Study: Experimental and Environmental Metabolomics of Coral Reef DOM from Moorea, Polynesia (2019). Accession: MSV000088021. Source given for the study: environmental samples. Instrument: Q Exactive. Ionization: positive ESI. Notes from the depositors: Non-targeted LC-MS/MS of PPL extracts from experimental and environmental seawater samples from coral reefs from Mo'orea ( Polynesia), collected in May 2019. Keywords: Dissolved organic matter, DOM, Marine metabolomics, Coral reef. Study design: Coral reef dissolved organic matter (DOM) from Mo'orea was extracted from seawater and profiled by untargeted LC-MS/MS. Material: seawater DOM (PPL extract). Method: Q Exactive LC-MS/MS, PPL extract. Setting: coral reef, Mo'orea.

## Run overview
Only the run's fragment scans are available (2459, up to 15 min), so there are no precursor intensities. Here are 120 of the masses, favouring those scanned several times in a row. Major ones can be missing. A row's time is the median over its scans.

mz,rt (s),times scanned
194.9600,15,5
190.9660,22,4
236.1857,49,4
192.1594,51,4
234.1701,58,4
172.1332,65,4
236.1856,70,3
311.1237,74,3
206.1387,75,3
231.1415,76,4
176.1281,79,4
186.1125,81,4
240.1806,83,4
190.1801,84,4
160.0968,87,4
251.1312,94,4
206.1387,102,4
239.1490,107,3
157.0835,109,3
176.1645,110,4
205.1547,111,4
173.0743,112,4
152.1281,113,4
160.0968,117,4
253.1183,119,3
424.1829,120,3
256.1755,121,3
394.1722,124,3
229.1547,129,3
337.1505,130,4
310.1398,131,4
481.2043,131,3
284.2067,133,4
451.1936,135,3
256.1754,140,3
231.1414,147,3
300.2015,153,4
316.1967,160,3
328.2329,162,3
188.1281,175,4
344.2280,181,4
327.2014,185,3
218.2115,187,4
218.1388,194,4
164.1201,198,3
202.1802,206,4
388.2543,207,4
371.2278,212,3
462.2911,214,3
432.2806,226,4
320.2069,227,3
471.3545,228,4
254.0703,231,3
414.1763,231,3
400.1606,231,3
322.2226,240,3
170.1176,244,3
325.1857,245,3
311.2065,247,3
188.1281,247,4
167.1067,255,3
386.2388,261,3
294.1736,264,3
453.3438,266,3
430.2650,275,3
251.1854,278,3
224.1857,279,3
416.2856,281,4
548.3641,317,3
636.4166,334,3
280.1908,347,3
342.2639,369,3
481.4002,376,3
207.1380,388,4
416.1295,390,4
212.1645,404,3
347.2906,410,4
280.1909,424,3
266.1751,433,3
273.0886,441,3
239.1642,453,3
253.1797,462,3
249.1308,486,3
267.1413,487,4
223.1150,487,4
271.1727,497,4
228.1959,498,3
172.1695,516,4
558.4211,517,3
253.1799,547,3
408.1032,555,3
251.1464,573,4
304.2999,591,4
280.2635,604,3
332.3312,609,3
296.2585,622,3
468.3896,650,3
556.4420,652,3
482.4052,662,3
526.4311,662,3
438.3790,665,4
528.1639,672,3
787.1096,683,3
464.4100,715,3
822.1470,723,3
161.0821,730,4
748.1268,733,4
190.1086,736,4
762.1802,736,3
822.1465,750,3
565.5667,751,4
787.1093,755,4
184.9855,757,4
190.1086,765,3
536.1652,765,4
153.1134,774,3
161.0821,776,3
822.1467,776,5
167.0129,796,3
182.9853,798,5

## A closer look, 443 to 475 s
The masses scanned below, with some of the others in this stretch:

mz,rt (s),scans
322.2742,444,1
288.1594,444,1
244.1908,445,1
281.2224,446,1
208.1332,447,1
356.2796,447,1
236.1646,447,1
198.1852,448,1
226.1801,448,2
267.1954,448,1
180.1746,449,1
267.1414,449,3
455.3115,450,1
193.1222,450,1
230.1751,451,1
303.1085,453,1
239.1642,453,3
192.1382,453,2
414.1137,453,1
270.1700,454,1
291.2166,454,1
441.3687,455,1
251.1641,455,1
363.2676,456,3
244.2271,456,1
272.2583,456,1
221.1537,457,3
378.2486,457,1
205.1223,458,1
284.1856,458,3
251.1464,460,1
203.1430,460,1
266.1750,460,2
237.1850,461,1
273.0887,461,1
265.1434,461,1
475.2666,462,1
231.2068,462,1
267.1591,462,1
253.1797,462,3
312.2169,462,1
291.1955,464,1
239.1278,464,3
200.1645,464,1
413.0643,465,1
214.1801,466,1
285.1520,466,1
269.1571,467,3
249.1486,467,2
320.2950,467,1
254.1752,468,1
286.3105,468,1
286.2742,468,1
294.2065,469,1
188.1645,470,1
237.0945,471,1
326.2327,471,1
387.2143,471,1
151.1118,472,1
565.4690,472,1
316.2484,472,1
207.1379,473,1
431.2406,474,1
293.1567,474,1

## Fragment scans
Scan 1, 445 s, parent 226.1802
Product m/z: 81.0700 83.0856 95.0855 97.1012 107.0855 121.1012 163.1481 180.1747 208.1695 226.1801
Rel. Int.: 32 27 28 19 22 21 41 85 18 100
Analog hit: Brassylic acid | O=C(O)CCCCCCCCCCCC(=O)O | [M+H-H2O]+ | delta -0.9840 | +HN -O. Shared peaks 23, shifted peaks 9. That gives C13H24NO2+. Most simply O replaced by NH (such as acid to amide), position undetermined. The link is tentative.
Peak assignments: 226.1801: C13H24NO2+ (precursor); 208.1695: C13H22NO+ (H2O lost); 180.1747: C12H22N+ (CH2O2 lost); 163.1481: C12H19+ (CH5NO2 lost); 121.1012: C9H13+; 107.0855: C8H11+; 97.1012: C7H13+; 95.0855: C7H11+; 83.0856: C6H11+; 81.0700: C6H9+

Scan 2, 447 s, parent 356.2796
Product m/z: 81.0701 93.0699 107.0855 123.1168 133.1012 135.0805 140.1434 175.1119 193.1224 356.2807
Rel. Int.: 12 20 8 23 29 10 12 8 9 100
C20H38NO4+; most likely C20H37NO4 as [M+H]+. No structure assigned.
Peak assignments: 356.2807: C20H38NO4+ (precursor); 193.1224: C12H17O2+; 175.1119: C12H15O+; 140.1434: C9H18N+; 135.0805: C9H11O+; 133.1012: C10H13+; 123.1168: C9H15+; 107.0855: C8H11+; 93.0699: C7H9+; 81.0701: C6H9+

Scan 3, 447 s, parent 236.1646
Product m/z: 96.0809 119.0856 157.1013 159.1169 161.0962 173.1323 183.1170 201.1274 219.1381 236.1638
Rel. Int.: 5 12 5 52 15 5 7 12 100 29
The ion is C14H22NO2+.
Peak assignments: 236.1638: C14H22NO2+ (precursor); 219.1381: C14H19O2+ (NH3 lost); 201.1274: C14H17O+ (H2O + NH3 lost); 183.1170: C14H15+ (2 H2O + NH3 lost); 173.1323: C13H17+ (CH5NO2 lost); 161.0962: C11H13O+ (C3H9NO lost); 159.1169: C12H15+ (C2H7NO2 lost); 157.1013: C12H13+; 119.0856: C9H11+

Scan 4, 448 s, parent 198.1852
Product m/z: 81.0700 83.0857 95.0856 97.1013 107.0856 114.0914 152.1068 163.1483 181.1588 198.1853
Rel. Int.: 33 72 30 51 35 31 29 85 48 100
The ion is C12H24NO+.
Peak assignments: 198.1853: C12H24NO+ (precursor); 181.1588: C12H21O+ (NH3 lost); 163.1483: C12H19+ (H2O + NH3 lost); 114.0914: C6H12NO+ (C6H12 lost); 107.0856: C8H11+; 97.1013: C7H13+; 95.0856: C7H11+; 83.0857: C6H11+; 81.0700: C6H9+

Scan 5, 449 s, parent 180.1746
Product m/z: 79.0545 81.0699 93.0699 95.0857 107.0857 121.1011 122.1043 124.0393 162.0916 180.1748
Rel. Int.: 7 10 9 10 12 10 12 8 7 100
The ion is C12H22N+. May be an in-source fragment.
Peak assignments: 180.1748: C12H22N+ (precursor); 121.1011: C9H13+ (C3H9N lost); 107.0857: C8H11+ (C4H11N lost); 95.0857: C7H11+ (C5H11N lost); 93.0699: C7H9+ (C5H13N lost); 81.0699: C6H9+ (C6H13N lost); 79.0545: C6H7+

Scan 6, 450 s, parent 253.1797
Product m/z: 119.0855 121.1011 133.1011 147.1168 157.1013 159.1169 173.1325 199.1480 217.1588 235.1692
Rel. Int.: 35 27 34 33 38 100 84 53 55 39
C15H25O3+; most likely C15H24O3 as [M+H]+. No structure assigned.
Peak assignments: 235.1692: C15H23O2+ (H2O lost); 217.1588: C15H21O+ (2 H2O lost); 199.1480: C15H19+ (3 H2O lost); 173.1325: C13H17+; 159.1169: C12H15+; 157.1013: C12H13+; 147.1168: C11H15+; 133.1011: C10H13+; 121.1011: C9H13+; 119.0855: C9H11+

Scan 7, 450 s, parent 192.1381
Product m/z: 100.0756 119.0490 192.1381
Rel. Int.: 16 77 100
DEET, CCN(CC)C(=O)c1cccc(C)c1; C12H17NO, [M+H]+. No standard was run. Likely class: Benzene and substituted derivatives.
Peak assignments: 192.1381: C12H18NO+ (precursor); 119.0490: C8H7O+ (C4H11N lost); 100.0756: C5H10NO+ (C7H8 lost)
Candidates for C12H17NO [M+H]+, with the chance of each: DEET, CCN(CC)C(=O)c1cccc(C)c1 (0.94); something else (0.06)

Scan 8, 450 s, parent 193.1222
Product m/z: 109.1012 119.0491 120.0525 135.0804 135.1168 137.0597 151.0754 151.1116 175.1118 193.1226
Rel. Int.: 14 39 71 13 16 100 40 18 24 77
The ion is C12H17O2+.
Peak assignments: 193.1226: C12H17O2+ (precursor); 175.1118: C12H15O+ (H2O lost); 151.1116: C10H15O+ (C2H2O lost); 151.0754: C9H11O2+ (C3H6 lost); 137.0597: C8H9O2+ (C4H8 lost); 135.1168: C10H15+ (C2H2O2 lost); 135.0804: C9H11O+ (C3H6O lost); 119.0491: C8H7O+ (C4H10O lost); 109.1012: C8H13+ (C4H4O2 lost)

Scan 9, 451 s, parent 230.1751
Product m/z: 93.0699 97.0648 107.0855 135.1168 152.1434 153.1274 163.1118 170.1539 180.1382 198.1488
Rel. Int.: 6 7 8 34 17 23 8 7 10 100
C12H24NO3+; most likely C12H23NO3 as [M+H]+. No structure assigned.
Peak assignments: 198.1488: C11H20NO2+ (CH4O lost); 180.1382: C11H18NO+; 170.1539: C10H20NO+ (C2H4O2 lost); 163.1118: C11H15O+; 153.1274: C10H17O+ (C2H7NO2 lost); 152.1434: C10H18N+ (C2H6O3 lost); 135.1168: C10H15+; 107.0855: C8H11+; 97.0648: C6H9O+; 93.0699: C7H9+

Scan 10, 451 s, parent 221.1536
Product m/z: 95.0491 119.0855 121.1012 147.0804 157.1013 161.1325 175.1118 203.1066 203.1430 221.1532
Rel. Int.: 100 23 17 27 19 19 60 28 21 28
The ion is C14H21O2+.
Peak assignments: 221.1532: C14H21O2+ (precursor); 203.1430: C14H19O+ (H2O lost); 175.1118: C12H15O+ (C2H6O lost); 161.1325: C12H17+ (C2H4O2 lost); 157.1013: C12H13+; 147.0804: C10H11O+ (C4H10O lost); 121.1012: C9H13+; 119.0855: C9H11+; 95.0491: C6H7O+

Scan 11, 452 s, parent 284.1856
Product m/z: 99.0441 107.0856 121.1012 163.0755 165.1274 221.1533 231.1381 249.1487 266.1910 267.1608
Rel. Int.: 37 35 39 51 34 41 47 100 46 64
The ion is C15H26NO4+.
Peak assignments: 249.1487: C15H21O3+ (H2O + NH3 lost); 231.1381: C15H19O2+ (2 H2O + NH3 lost); 221.1533: C14H21O2+ (CH5NO2 lost); 165.1274: C11H17O+; 121.1012: C9H13+; 107.0856: C8H11+; 99.0441: C5H7O2+

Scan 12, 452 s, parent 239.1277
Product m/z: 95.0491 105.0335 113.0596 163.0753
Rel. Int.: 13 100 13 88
C13H19O4+; most likely C13H18O4 as [M+H]+. No structure assigned. Likely class: Benzene and substituted derivatives.
Peak assignments: 163.0753: C10H11O2+ (C3H8O2 lost); 113.0596: C6H9O2+; 105.0335: C7H5O+; 95.0491: C6H7O+

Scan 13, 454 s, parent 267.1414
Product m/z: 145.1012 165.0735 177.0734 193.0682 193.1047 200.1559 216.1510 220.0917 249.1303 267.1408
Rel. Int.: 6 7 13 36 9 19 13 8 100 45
The ion is C15H23O2S+.
Peak assignments: 267.1408: C15H23O2S+ (precursor); 249.1303: C15H21OS+ (H2O lost); 216.1510: C15H20O+•; 200.1559: C15H20+•; 193.1047: C12H17S+ (C3H6O2 lost); 193.0682: C11H13OS+ (C4H10O lost); 177.0734: C11H13S+ (C4H10O2 lost); 165.0735: C10H13S+; 145.1012: C11H13+

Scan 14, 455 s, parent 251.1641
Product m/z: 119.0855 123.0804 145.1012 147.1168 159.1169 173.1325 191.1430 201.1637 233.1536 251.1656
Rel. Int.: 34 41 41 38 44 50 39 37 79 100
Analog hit: artemisinin | CC1CCC2C(C)C(=O)OC3OC4(C)CCC1C32OO4 | [M+H-H2O]+ | delta -13.9793 | +H2 -O. (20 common, 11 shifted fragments) Ion formula C15H23O3+. The link is tentative.
Peak assignments: 251.1656: C15H23O3+ (precursor); 233.1536: C15H21O2+ (H2O lost); 191.1430: C13H19O+ (C2H4O2 lost); 173.1325: C13H17+ (C2H6O3 lost); 159.1169: C12H15+ (C3H8O3 lost); 147.1168: C11H15+; 145.1012: C11H13+; 123.0804: C8H11O+; 119.0855: C9H11+

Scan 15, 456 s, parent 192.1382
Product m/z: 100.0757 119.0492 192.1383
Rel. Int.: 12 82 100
DEET, CCN(CC)C(=O)c1cccc(C)c1; C12H17NO, [M+H]+. No standard was run. Likely class: Benzene and substituted derivatives.
Peak assignments: 192.1383: C12H18NO+ (precursor); 119.0492: C8H7O+ (C4H11N lost); 100.0757: C5H10NO+ (C7H8 lost)
Candidates for C12H17NO [M+H]+, with the chance of each: DEET, CCN(CC)C(=O)c1cccc(C)c1 (0.93); something else (0.07)

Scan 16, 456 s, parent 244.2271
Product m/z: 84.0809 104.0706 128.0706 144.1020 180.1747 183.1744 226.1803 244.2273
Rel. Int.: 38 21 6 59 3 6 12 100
The ion is C14H30NO2+.
Peak assignments: 244.2273: C14H30NO2+ (precursor); 183.1744: C12H23O+ (C2H7NO lost); 180.1747: C12H22N+; 144.1020: C7H14NO2+; 104.0706: C4H10NO2+; 84.0809: C5H10N+

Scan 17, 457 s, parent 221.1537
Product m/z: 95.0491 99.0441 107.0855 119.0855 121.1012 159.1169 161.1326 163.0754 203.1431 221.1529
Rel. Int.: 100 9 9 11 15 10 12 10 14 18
The ion is C14H21O2+.
Peak assignments: 221.1529: C14H21O2+ (precursor); 203.1431: C14H19O+ (H2O lost); 163.0754: C10H11O2+ (C4H10 lost); 161.1326: C12H17+ (C2H4O2 lost); 159.1169: C12H15+ (C2H6O2 lost); 121.1012: C9H13+; 119.0855: C9H11+; 107.0855: C8H11+; 99.0441: C5H7O2+; 95.0491: C6H7O+

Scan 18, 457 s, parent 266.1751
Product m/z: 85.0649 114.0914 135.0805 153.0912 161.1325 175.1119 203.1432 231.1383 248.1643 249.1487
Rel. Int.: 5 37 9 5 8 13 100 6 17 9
The ion is C15H24NO3+.
Peak assignments: 249.1487: C15H21O3+ (NH3 lost); 248.1643: C15H22NO2+ (H2O lost); 231.1383: C15H19O2+ (H2O + NH3 lost); 203.1432: C14H19O+ (CH5NO2 lost); 175.1119: C12H15O+ (C3H9NO2 lost); 161.1325: C12H17+; 153.0912: C9H13O2+; 135.0805: C9H11O+; 85.0649: C5H9O+

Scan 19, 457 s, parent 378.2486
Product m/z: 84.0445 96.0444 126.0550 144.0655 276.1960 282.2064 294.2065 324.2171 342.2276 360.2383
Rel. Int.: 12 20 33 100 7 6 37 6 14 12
The ion is C18H36NO7+.
Peak assignments: 360.2383: C18H34NO6+ (H2O lost); 342.2276: C18H32NO5+ (2 H2O lost); 324.2171: C18H30NO4+ (3 H2O lost); 294.2065: C17H28NO3+; 282.2064: C16H28NO3+; 276.1960: C17H26NO2+; 144.0655: C6H10NO3+; 126.0550: C6H8NO2+; 96.0444: C5H6NO+; 84.0445: C4H6NO+

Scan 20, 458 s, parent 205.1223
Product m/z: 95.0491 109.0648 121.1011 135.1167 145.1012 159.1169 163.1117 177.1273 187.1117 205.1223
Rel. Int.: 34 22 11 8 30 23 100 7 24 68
The ion is C13H17O2+.
Peak assignments: 205.1223: C13H17O2+ (precursor); 187.1117: C13H15O+ (H2O lost); 177.1273: C12H17O+ (CO lost); 163.1117: C11H15O+ (C2H2O lost); 159.1169: C12H15+ (CH2O2 lost); 145.1012: C11H13+ (C2H4O2 lost); 135.1167: C10H15+ (C3H2O2 lost); 121.1011: C9H13+ (C4H4O2 lost); 109.0648: C7H9O+ (C6H8O lost); 95.0491: C6H7O+

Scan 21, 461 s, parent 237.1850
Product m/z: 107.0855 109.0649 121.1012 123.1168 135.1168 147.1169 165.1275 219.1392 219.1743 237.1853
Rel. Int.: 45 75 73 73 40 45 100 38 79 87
The ion is C15H25O2+.
Peak assignments: 237.1853: C15H25O2+ (precursor); 219.1743: C15H23O+ (H2O lost); 165.1275: C11H17O+ (C4H8O lost); 147.1169: C11H15+ (C4H10O2 lost); 135.1168: C10H15+; 123.1168: C9H15+; 121.1012: C9H13+; 109.0649: C7H9O+; 107.0855: C8H11+

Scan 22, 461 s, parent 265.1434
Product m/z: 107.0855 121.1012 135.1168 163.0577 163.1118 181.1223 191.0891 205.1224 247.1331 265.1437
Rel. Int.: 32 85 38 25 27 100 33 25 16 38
The ion is C15H21O4+.
Peak assignments: 265.1437: C15H21O4+ (precursor); 247.1331: C15H19O3+ (H2O lost); 205.1224: C13H17O2+ (C2H4O2 lost); 181.1223: C11H17O2+ (C4H4O2 lost); 163.1118: C11H15O+; 135.1168: C10H15+; 121.1012: C9H13+; 107.0855: C8H11+

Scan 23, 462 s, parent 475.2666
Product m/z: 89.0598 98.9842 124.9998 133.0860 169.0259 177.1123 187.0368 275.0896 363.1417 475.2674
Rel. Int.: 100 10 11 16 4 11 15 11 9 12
Low-mass fragments fit 133.0860 C6H13O3+, 89.0598 C4H9O2+. Often a marker: 133.0860 (polyethylene glycol unit), 89.0598 (polyethylene glycol unit); isomers are possible. Candidate ion formulas, none certain: C25H40NaO7+, score 0.29. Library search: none.

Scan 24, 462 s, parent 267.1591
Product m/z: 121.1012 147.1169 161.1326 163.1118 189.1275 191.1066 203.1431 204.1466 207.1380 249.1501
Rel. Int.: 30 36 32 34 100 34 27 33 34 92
The ion is C15H23O4+.
Peak assignments: 207.1380: C13H19O2+ (C2H4O2 lost); 203.1431: C14H19O+ (CH2O2 + H2O lost); 191.1066: C12H15O2+ (C3H8O2 lost); 189.1275: C13H17O+ (C2H6O3 lost); 163.1118: C11H15O+; 161.1326: C12H17+; 147.1169: C11H15+; 121.1012: C9H13+

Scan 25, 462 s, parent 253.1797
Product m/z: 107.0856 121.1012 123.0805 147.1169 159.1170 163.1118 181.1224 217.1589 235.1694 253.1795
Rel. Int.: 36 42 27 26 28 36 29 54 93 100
The ion is C15H25O3+.
Peak assignments: 253.1795: C15H25O3+ (precursor); 235.1694: C15H23O2+ (H2O lost); 217.1589: C15H21O+ (2 H2O lost); 181.1224: C11H17O2+ (C4H8O lost); 163.1118: C11H15O+ (C4H10O2 lost); 159.1170: C12H15+; 147.1169: C11H15+; 123.0805: C8H11O+; 121.1012: C9H13+; 107.0856: C8H11+

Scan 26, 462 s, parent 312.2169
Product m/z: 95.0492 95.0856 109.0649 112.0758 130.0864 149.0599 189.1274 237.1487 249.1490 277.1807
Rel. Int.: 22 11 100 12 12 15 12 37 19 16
C17H30NO4+; most likely C17H26O4 as [M+NH4]+. No structure assigned. This scan alone may not settle the call.
Peak assignments: 277.1807: C17H25O3+ (H2O + NH3 lost); 249.1490: C15H21O3+; 237.1487: C14H21O3+ (C3H9NO lost); 149.0599: C9H9O2+; 109.0649: C7H9O+; 95.0856: C7H11+; 95.0492: C6H7O+

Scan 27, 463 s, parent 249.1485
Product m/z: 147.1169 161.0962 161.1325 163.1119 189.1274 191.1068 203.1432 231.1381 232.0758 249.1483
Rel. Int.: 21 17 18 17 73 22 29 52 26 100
The ion is C15H21O3+.
Peak assignments: 249.1483: C15H21O3+ (precursor); 231.1381: C15H19O2+ (H2O lost); 203.1432: C14H19O+ (CH2O2 lost); 191.1068: C12H15O2+ (C3H6O lost); 189.1274: C13H17O+ (C2H4O2 lost); 163.1119: C11H15O+ (C4H6O2 lost); 161.1325: C12H17+ (C3H4O3 lost); 161.0962: C11H13O+ (C4H8O2 lost); 147.1169: C11H15+

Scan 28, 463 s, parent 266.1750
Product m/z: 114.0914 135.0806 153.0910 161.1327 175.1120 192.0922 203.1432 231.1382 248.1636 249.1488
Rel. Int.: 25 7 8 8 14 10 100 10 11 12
The ion is C15H24NO3+.
Peak assignments: 249.1488: C15H21O3+ (NH3 lost); 248.1636: C15H22NO2+ (H2O lost); 231.1382: C15H19O2+ (H2O + NH3 lost); 203.1432: C14H19O+ (CH5NO2 lost); 175.1120: C12H15O+ (C3H9NO2 lost); 161.1327: C12H17+; 153.0910: C9H13O2+; 135.0806: C9H11O+

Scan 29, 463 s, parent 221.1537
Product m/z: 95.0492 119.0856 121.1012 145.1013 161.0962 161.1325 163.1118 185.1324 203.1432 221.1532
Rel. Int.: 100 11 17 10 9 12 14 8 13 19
The ion is C14H21O2+.
Peak assignments: 221.1532: C14H21O2+ (precursor); 203.1432: C14H19O+ (H2O lost); 185.1324: C14H17+ (2 H2O lost); 163.1118: C11H15O+ (C3H6O lost); 161.1325: C12H17+ (C2H4O2 lost); 161.0962: C11H13O+ (C3H8O lost); 145.1013: C11H13+ (C3H8O2 lost); 121.1012: C9H13+; 119.0856: C9H11+; 95.0492: C6H7O+

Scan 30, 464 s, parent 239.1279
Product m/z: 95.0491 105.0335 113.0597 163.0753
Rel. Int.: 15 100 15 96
C13H19O4+; most likely C13H18O4 as [M+H]+. No structure assigned. Likely class: Benzene and substituted derivatives.
Peak assignments: 163.0753: C10H11O2+ (C3H8O2 lost); 113.0597: C6H9O2+; 105.0335: C7H5O+; 95.0491: C6H7O+

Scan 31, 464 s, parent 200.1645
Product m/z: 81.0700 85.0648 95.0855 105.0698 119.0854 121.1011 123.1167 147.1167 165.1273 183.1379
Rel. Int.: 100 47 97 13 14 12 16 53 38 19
The ion is C11H22NO2+.
Peak assignments: 183.1379: C11H19O2+ (NH3 lost); 165.1273: C11H17O+ (H2O + NH3 lost); 147.1167: C11H15+ (2 H2O + NH3 lost); 123.1167: C9H15+ (C2H7NO2 lost); 121.1011: C9H13+; 119.0854: C9H11+; 105.0698: C8H9+; 95.0855: C7H11+; 85.0648: C5H9O+; 81.0700: C6H9+

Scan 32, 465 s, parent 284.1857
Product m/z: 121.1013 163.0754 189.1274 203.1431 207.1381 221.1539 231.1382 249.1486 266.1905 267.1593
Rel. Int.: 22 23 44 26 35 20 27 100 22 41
The ion is C15H26NO4+.
Peak assignments: 267.1593: C15H23O4+ (NH3 lost); 249.1486: C15H21O3+ (H2O + NH3 lost); 231.1382: C15H19O2+ (2 H2O + NH3 lost); 221.1539: C14H21O2+ (CH5NO2 lost); 207.1381: C13H19O2+ (C2H7NO2 lost); 203.1431: C14H19O+; 189.1274: C13H17O+; 121.1013: C9H13+

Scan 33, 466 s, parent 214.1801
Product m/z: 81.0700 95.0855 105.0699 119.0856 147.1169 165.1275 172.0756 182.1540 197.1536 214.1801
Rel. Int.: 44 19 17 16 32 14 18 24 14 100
The ion is C12H24NO2+.
Peak assignments: 214.1801: C12H24NO2+ (precursor); 197.1536: C12H21O2+ (NH3 lost); 182.1540: C11H20NO+ (CH4O lost); 165.1275: C11H17O+; 147.1169: C11H15+; 119.0856: C9H11+; 105.0699: C8H9+; 95.0855: C7H11+; 81.0700: C6H9+

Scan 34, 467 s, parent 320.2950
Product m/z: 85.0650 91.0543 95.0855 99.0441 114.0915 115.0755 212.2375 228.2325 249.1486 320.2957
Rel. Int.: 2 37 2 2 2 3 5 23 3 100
C21H38NO+; most likely C21H38NO as [M]+. No structure assigned. Likely class: Benzene and substituted derivatives.
Peak assignments: 320.2957: C21H38NO+ (precursor); 228.2325: C14H30NO+ (C7H8 lost); 212.2375: C14H30N+; 114.0915: C6H12NO+; 95.0855: C7H11+; 91.0543: C7H7+; 85.0650: C5H9O+

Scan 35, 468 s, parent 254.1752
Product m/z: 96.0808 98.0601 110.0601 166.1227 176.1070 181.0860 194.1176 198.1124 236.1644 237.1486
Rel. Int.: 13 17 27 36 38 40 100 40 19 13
The ion is C14H24NO3+.
Peak assignments: 237.1486: C14H21O3+ (NH3 lost); 236.1644: C14H22NO2+ (H2O lost); 198.1124: C10H16NO3+ (C4H8 lost); 194.1176: C11H16NO2+ (C3H8O lost); 181.0860: C10H13O3+ (C4H11N lost); 176.1070: C11H14NO+; 166.1227: C10H16NO+ (C4H8O2 lost); 110.0601: C6H8NO+; 98.0601: C5H8NO+; 96.0808: C6H10N+

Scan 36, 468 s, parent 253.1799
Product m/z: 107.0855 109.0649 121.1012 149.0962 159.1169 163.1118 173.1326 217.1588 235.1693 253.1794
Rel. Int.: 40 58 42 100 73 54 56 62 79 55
Level 3: related to the [M+H]+ ion of alpha-Cyperone, C=C(C)C1C=C2C(C)C(=O)CCC2(C)CC1, with +H2O2 (+34.0055 Da). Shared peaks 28, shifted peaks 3. Likely C15H24O3, observed as [M+H]+. The scaffold is a hypothesis.
Peak assignments: 253.1794: C15H25O3+ (precursor); 235.1693: C15H23O2+ (H2O lost); 173.1326: C13H17+; 163.1118: C11H15O+ (C4H10O2 lost); 159.1169: C12H15+; 149.0962: C10H13O+; 121.1012: C9H13+; 109.0649: C7H9O+; 107.0855: C8H11+

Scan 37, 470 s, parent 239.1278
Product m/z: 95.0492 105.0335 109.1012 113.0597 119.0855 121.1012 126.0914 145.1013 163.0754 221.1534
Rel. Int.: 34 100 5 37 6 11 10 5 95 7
C13H19O4+; most likely C13H18O4 as [M+H]+. No structure assigned. Likely class: Benzene and substituted derivatives.
Peak assignments: 163.0754: C10H11O2+ (C3H8O2 lost); 145.1013: C11H13+ (C2H6O4 lost); 121.1012: C9H13+; 119.0855: C9H11+; 113.0597: C6H9O2+; 109.1012: C8H13+; 105.0335: C7H5O+; 95.0492: C6H7O+

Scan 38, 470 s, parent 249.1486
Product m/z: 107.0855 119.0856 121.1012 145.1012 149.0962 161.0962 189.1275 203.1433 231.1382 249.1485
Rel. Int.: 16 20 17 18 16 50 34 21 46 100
C15H21O3+; most likely C15H20O3 as [M+H]+. No structure assigned. Likely class: Prenol lipids.
Peak assignments: 249.1485: C15H21O3+ (precursor); 231.1382: C15H19O2+ (H2O lost); 203.1433: C14H19O+ (CH2O2 lost); 189.1275: C13H17O+ (C2H4O2 lost); 161.0962: C11H13O+ (C4H8O2 lost); 149.0962: C10H13O+; 145.1012: C11H13+; 121.1012: C9H13+; 119.0856: C9H11+; 107.0855: C8H11+

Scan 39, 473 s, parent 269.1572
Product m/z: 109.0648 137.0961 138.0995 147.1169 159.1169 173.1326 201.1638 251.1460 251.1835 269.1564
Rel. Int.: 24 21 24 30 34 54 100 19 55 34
The ion is C15H25O2S+.
Peak assignments: 269.1564: C15H25O2S+ (precursor); 251.1460: C15H23OS+ (H2O lost); 201.1638: C15H21+; 173.1326: C13H17+; 159.1169: C12H15+; 147.1169: C11H15+; 137.0961: C9H13O+; 109.0648: C7H9O+

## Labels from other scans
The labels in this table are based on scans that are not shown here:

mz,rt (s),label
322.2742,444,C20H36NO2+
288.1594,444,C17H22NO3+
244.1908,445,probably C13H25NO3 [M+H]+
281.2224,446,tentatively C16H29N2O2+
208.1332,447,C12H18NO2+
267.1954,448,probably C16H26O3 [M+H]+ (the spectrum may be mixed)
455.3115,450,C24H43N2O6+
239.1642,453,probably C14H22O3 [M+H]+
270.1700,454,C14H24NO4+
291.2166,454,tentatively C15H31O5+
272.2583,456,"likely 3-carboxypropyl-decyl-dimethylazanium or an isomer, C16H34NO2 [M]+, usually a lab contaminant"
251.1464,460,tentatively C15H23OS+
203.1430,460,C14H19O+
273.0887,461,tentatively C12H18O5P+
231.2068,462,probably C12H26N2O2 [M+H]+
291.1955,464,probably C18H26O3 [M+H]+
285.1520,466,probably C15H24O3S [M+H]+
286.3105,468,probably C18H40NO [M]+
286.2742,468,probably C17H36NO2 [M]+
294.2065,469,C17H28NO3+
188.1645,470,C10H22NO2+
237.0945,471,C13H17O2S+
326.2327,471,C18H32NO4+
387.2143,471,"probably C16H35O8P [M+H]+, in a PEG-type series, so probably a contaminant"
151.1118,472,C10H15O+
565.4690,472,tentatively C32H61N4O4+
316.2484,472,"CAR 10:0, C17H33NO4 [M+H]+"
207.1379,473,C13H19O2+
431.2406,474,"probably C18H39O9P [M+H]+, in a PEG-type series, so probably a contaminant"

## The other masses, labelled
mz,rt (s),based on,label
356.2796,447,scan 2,probably C20H37NO4 [M+H]+
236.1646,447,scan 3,C14H22NO2+
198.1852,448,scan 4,C12H24NO+
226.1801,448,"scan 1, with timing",probably [M+H-H2O]+ of the molecule that gives 244.1908 (C13H25NO3)
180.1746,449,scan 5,C12H22N+
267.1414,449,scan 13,C15H23O2S+
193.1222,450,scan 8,C12H17O2+
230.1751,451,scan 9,probably C12H23NO3 [M+H]+
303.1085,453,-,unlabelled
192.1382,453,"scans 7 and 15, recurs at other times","DEET, C12H17NO [M+H]+ (perhaps background, or a peak's tail)"
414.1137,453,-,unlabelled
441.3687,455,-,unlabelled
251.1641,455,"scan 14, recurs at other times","C15H23O3+ (perhaps background, or a peak's tail)"
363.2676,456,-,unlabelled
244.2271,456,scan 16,C14H30NO2+
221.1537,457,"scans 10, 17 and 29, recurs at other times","C14H21O2+ (perhaps background, or a peak's tail)"
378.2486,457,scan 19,C18H36NO7+
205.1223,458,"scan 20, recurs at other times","C13H17O2+ (perhaps background, or a peak's tail)"
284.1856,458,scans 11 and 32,C15H26NO4+
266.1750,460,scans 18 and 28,C15H24NO3+
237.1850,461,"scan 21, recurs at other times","C15H25O2+ (perhaps background, or a peak's tail)"
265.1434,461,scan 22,C15H21O4+
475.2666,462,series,"probably a PEG-type polymer or detergent, in a series with steps of C2H4O"
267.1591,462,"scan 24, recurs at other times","C15H23O4+ (perhaps background, or a peak's tail)"
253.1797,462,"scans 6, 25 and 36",probably C15H24O3 [M+H]+
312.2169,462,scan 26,probably C17H26O4 [M+NH4]+
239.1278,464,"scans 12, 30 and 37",probably C13H18O4 [M+H]+
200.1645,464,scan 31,C11H22NO2+
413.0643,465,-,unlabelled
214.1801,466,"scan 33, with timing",probably [M+H-NH3]+ of the molecule that gives 231.2068 (C12H26N2O2)
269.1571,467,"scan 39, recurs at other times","C15H25O2S+ (perhaps background, or a peak's tail)"
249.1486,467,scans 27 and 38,probably C15H20O3 [M+H]+
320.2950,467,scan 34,probably C21H38NO [M]+
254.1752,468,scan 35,C14H24NO3+
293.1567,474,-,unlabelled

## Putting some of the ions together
- At 445 s, 2 masses probably come from one molecule, C13H25NO3: 244.1908 [M+H]+ and 226.1801 [M+H-H2O]+.
- At 462 s, 2 masses probably come from one molecule, C12H26N2O2: 231.2068 [M+H]+ and 214.1801 [M+H-NH3]+.